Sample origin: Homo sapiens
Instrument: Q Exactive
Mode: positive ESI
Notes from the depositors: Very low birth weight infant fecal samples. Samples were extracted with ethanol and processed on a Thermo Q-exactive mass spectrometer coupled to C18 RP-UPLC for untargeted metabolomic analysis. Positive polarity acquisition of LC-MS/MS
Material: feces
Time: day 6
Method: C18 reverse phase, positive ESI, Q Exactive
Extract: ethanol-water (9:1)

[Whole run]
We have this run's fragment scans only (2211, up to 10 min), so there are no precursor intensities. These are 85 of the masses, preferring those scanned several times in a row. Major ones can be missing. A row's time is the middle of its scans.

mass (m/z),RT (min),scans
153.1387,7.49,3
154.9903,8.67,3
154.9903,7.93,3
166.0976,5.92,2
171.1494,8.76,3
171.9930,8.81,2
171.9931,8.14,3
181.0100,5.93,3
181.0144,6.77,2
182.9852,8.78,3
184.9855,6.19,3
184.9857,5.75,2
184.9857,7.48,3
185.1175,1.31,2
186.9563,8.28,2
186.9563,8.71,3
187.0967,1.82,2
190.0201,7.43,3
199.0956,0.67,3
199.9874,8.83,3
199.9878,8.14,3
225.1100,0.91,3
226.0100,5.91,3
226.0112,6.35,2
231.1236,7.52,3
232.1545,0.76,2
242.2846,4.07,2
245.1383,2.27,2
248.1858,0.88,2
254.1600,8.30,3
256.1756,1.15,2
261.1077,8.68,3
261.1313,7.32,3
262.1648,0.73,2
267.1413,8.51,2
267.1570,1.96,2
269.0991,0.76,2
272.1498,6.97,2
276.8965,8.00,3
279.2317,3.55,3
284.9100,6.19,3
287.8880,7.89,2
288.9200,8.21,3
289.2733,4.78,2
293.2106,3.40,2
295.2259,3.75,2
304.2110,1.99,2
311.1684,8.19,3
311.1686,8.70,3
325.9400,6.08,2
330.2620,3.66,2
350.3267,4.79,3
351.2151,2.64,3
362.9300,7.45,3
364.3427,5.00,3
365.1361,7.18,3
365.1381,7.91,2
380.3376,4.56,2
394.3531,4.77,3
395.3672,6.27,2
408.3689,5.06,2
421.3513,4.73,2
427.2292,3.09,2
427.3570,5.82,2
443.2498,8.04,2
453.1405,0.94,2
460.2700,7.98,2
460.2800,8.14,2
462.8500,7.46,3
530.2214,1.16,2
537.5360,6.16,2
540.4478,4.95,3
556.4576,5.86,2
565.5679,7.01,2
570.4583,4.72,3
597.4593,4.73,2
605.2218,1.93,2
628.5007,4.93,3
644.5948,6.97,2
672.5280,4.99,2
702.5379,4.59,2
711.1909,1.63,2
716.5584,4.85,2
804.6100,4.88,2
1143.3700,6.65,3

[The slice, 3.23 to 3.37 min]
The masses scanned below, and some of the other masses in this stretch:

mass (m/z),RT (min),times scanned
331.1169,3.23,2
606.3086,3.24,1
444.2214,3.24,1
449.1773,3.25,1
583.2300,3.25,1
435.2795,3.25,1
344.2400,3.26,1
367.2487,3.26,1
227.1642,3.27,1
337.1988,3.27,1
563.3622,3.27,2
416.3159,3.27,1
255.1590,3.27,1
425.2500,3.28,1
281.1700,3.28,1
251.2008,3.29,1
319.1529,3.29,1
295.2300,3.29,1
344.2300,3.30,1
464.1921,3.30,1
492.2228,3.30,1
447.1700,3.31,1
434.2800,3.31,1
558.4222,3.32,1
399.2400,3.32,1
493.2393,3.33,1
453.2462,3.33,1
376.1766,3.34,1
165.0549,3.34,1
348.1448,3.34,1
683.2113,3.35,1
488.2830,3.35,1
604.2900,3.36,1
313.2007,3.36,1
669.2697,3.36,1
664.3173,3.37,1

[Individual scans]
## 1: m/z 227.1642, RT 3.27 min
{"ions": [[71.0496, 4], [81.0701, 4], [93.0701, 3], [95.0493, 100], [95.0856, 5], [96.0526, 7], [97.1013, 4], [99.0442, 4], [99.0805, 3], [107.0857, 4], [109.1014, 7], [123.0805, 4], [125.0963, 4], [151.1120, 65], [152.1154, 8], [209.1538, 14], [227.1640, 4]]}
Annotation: Ion formula C13H23O3+; adduct and structure open.

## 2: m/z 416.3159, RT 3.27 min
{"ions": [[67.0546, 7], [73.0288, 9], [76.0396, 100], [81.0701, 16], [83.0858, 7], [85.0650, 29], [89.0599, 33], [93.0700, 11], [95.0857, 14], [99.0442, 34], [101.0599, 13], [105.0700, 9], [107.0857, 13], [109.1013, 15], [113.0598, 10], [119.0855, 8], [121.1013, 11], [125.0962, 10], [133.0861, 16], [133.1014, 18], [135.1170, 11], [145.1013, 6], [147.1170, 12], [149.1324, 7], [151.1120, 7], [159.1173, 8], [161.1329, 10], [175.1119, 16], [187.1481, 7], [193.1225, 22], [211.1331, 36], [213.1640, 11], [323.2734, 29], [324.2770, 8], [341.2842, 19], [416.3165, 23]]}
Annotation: Mass differences fit C2H5NO2 to 341.2842. Assigned ions: 211.1331 C12H19O3+, 76.0396 C2H6NO2+. [M+H-H2O]+ of C26H43NO4; probably Glycolithocholic acid, CC(CCC(=O)NCC(=O)O)C1CCC2C3CCC4CC(O)CCC4(C)C3CCC12C or a near isomer. Likely class: Steroids and steroid derivatives.

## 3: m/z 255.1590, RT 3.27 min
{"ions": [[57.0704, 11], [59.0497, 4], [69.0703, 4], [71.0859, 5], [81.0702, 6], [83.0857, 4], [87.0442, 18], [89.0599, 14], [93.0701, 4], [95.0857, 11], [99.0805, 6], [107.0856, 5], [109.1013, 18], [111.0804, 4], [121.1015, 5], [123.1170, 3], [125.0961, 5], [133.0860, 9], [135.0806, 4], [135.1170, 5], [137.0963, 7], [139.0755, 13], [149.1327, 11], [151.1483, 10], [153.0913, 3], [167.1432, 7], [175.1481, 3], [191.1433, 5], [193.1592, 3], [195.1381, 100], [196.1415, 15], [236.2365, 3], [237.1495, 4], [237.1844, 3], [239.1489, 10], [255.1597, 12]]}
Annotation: Mass differences fit C2H4O2 to 195.1381, C6H10O4 to 109.1013. C14H23O4+; most likely C14H22O4 as [M+H]+. No structure assigned.

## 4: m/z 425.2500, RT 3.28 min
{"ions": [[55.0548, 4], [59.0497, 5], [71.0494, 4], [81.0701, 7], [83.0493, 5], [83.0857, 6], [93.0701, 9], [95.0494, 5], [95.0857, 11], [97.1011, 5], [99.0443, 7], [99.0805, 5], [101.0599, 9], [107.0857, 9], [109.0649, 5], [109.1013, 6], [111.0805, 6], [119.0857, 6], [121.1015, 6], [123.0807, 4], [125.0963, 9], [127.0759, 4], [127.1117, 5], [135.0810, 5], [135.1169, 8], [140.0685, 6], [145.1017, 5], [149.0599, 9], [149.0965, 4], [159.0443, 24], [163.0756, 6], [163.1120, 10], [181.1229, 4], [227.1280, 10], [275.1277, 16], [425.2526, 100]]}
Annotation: Ion formula probably C21H38NaO7+. A better scan would help confirm this.

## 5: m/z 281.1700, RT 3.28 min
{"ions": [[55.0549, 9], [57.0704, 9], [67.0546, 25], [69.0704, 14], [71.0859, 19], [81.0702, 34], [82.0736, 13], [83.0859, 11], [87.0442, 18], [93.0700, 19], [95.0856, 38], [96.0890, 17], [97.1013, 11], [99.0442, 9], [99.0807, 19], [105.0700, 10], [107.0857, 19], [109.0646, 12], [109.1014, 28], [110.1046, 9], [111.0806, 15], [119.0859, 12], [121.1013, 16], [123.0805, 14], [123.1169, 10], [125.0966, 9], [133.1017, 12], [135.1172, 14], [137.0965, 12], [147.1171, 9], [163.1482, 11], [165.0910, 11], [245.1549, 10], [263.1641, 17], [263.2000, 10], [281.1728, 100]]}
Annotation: Small ions: 109.1014 C8H13+, 107.0857 C8H11+, 95.0856 C7H11+, 81.0702 C6H9+, 67.0546 C5H7+. Candidate ion formulas, none certain: C11H25N2O6+, score 0.13. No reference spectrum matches.

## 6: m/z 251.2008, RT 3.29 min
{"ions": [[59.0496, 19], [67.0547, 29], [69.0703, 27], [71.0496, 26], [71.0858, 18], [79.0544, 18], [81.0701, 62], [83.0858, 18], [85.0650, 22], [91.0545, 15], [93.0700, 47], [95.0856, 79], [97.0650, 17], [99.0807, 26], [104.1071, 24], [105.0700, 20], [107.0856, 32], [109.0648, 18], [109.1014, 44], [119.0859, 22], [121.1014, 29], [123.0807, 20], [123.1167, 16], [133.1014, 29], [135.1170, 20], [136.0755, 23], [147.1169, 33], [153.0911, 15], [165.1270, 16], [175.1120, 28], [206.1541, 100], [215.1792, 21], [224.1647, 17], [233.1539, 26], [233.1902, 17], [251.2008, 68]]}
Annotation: Mass differences fit H2O to 233.1902, 2 H2O to 215.1792. Fragment formulas: 95.0856 C7H11+, 93.0700 C7H9+, 81.0701 C6H9+. C16H27O2+; most likely C16H26O2 as [M+H]+. No structure assigned.

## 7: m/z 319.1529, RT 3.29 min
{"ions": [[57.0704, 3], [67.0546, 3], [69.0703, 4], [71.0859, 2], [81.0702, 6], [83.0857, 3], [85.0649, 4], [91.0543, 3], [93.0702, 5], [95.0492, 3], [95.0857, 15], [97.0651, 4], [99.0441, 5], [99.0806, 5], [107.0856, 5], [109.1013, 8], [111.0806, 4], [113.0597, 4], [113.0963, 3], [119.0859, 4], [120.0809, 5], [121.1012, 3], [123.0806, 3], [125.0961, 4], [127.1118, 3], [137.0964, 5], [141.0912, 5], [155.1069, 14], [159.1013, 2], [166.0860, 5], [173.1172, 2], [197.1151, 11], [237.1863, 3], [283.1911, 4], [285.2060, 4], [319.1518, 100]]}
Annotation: Small ions: 120.0809 C8H10N+, 109.1013 C8H13+, 107.0856 C8H11+, 95.0857 C7H11+, 81.0702 C6H9+. Often a marker: 120.0809 (phenylalanine immonium); isomers are possible. No confident formula. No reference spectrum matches.

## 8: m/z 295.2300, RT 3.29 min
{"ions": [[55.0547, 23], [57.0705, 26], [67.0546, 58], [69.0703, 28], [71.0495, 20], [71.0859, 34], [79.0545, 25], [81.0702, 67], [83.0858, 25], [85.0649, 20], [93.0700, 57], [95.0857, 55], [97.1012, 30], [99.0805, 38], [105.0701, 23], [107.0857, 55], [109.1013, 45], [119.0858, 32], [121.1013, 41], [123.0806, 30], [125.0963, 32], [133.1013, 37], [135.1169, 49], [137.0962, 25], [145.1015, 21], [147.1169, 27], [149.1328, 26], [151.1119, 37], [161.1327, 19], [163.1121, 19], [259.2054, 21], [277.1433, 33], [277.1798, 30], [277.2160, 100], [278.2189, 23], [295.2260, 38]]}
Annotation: Small ions: 95.0857 C7H11+, 93.0700 C7H9+, 81.0702 C6H9+, 71.0859 C5H11+, 67.0546 C5H7+. No confident formula. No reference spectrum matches.

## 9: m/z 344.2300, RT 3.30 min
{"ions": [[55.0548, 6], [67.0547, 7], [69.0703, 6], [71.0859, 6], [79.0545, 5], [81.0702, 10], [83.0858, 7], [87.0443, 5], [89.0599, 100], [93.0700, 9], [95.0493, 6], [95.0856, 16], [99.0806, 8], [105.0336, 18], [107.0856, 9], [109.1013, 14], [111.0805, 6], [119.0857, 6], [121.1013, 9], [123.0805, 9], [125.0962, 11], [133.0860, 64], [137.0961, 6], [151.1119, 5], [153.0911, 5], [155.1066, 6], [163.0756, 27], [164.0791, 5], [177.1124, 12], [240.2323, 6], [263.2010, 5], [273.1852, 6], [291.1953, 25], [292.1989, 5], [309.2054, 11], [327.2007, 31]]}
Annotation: [M+NH4]+ of C14H30O8, probably heptaethylene glycol, OCCOCCOCCOCCOCCOCCOCCO. A better scan would help confirm this.
Chance of each structure for C14H30O8 [M+NH4]+: heptaethylene glycol, OCCOCCOCCOCCOCCOCCOCCO 76% | other 24%

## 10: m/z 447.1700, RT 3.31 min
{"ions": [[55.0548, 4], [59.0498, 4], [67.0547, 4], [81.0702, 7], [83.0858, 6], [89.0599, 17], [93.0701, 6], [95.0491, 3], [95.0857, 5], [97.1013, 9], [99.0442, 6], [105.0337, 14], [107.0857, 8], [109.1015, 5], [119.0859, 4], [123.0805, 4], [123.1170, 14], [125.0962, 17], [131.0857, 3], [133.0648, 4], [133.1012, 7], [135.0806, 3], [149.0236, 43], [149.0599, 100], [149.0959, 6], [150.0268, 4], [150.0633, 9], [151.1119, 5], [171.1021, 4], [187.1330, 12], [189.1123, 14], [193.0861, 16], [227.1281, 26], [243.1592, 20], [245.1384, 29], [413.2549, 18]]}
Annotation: Small ions: 123.1170 C9H15+, 107.0857 C8H11+, 97.1013 C7H13+, 89.0599 C4H9O2+, 81.0702 C6H9+. Often a marker: 89.0599 (polyethylene glycol unit); isomers are possible. No confident formula. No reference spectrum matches.

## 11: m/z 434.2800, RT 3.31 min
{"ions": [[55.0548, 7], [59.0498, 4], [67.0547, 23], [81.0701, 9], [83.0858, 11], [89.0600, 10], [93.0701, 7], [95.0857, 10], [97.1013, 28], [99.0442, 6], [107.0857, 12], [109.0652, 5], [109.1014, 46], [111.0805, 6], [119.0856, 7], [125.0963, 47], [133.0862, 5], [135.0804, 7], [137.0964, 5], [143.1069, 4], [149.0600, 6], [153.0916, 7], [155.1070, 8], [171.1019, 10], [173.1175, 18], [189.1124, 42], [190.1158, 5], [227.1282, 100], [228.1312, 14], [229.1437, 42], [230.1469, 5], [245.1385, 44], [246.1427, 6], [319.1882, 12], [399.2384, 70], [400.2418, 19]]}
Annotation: Small ions: 109.1014 C8H13+, 107.0857 C8H11+, 97.1013 C7H13+, 83.0858 C6H11+, 67.0547 C5H7+. No confident formula. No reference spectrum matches.

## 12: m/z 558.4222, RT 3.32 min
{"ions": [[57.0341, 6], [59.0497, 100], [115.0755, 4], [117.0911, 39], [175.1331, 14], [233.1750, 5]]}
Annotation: Assigned ions: 175.1331 C9H19O3+, 117.0911 C6H13O2+, 59.0497 C3H7O+. [M+NH4]+ of C27H56O10, probably PPG (9), CC(O)COC(C)COC(C)COC(C)COC(C)COC(C)COC(C)COC(C)COC(C)CO. Likely class: Organooxygen compounds.
Chance of each structure for C27H56O10 [M+NH4]+: PPG (9), CC(O)COC(C)COC(C)COC(C)COC(C)COC(C)COC(C)COC(C)COC(C)CO 90% | other 10%

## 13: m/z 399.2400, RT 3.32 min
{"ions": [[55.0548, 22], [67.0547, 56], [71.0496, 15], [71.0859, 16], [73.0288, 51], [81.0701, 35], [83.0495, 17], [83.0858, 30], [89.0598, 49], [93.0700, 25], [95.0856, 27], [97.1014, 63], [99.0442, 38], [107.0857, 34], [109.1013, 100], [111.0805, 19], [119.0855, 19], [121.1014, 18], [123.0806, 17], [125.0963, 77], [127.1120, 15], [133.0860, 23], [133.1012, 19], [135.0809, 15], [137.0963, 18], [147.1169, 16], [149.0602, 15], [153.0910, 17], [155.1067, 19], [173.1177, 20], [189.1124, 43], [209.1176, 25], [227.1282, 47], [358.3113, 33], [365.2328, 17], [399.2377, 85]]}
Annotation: C21H35O7+; most likely C21H34O7 as [M+H]+. No structure assigned.

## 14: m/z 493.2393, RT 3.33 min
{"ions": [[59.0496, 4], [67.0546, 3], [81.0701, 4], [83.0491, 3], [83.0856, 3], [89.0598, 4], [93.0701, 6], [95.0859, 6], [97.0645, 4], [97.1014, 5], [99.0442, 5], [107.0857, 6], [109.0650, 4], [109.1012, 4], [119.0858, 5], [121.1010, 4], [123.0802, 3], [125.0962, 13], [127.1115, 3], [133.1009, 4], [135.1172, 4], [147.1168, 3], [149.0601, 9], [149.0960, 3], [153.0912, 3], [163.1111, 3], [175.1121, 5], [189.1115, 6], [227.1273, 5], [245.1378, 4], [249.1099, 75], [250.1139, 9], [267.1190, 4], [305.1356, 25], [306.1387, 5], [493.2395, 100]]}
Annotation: C24H38NaO9+; most likely C24H38O9 as [M+Na]+. No structure assigned.

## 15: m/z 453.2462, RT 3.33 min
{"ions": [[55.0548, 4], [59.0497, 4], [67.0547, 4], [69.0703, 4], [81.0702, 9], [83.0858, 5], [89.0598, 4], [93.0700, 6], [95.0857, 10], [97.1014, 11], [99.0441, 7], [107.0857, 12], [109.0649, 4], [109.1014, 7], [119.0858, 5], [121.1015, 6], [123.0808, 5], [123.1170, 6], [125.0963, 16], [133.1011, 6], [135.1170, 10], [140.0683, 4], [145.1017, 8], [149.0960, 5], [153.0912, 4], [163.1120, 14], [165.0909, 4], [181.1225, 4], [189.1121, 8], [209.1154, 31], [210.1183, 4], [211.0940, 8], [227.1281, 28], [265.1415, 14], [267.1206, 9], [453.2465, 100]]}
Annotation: Appears at about the same time as scan 14, and the two masses fit one molecule, C24H38O9, as [M+Na]+ there and [M+H-H2O]+ here. So this ion is probably C24H37O8+.

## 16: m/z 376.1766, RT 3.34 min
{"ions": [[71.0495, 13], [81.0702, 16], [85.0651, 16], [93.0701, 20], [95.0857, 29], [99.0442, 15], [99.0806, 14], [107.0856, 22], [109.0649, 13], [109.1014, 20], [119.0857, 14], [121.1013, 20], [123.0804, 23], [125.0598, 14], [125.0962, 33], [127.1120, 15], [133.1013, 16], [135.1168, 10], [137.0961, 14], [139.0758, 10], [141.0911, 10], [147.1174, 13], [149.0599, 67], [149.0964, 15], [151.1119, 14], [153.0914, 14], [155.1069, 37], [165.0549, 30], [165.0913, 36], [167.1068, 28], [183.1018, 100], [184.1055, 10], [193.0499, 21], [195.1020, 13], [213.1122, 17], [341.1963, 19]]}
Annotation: Ion formula probably C20H26NO6+. A better scan would help confirm this.

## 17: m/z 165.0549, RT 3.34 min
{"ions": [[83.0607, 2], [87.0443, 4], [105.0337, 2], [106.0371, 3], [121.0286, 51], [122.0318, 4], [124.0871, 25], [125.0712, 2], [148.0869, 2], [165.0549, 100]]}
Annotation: Ion formula probably C9H9O3+.

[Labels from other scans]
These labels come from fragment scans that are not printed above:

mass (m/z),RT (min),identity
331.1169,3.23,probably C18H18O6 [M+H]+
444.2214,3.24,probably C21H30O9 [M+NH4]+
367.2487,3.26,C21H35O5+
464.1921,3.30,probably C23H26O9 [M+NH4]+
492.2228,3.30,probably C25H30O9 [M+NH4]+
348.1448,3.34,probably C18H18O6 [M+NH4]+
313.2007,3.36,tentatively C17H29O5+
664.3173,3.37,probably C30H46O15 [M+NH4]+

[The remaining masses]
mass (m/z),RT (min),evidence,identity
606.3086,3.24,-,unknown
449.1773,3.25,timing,probably [M+Na]+ of the molecule that gives 444.2214 (C21H30O9)
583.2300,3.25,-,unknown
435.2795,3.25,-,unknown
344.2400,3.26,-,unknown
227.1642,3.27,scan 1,C13H23O3+
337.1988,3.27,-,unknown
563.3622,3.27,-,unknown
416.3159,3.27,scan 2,"likely Glycolithocholic acid or an isomer, C26H43NO4 [M+H-H2O]+"
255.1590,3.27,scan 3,probably C14H22O4 [M+H]+
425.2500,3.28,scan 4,tentatively C21H38NaO7+
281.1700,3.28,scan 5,unknown
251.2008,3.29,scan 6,probably C16H26O2 [M+H]+
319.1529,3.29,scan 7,unknown
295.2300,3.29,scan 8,unknown
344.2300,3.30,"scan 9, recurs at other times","likely heptaethylene glycol, C14H30O8 [M+NH4]+, usually a lab contaminant (perhaps background, or a peak's tail)"
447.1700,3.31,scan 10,unknown
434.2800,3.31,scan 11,unknown
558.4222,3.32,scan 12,"likely PPG (9), C27H56O10 [M+NH4]+, usually a lab contaminant"
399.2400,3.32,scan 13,probably C21H34O7 [M+H]+
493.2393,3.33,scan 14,probably C24H38O9 [M+Na]+
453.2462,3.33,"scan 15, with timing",probably [M+H-H2O]+ of the molecule that gives 493.2393 (C24H38O9)
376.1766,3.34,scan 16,tentatively C20H26NO6+
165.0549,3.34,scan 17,tentatively C9H9O3+
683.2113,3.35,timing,probably [2M+Na]+ of the molecule that gives 348.1448 (C18H18O6)
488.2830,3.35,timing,probably [M+NH4]+ of the molecule that gives 493.2393 (C24H38O9)
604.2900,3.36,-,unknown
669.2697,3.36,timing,probably [M+Na]+ of the molecule that gives 664.3173 (C30H46O15)

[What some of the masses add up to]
- At 3.24 min, 2 masses probably come from one molecule, C21H30O9: 444.2214 [M+NH4]+ and 449.1773 [M+Na]+.
- At 3.33 min, 3 masses probably come from one molecule, C24H38O9: 493.2393 [M+Na]+, 488.2830 [M+NH4]+ and 453.2462 [M+H-H2O]+.
- At 3.34 min, 2 masses probably come from one molecule, C18H18O6: 348.1448 [M+NH4]+ and 683.2113 [2M+Na]+.
- At 3.37 min, 2 masses probably come from one molecule, C30H46O15: 664.3173 [M+NH4]+ and 669.2697 [M+Na]+.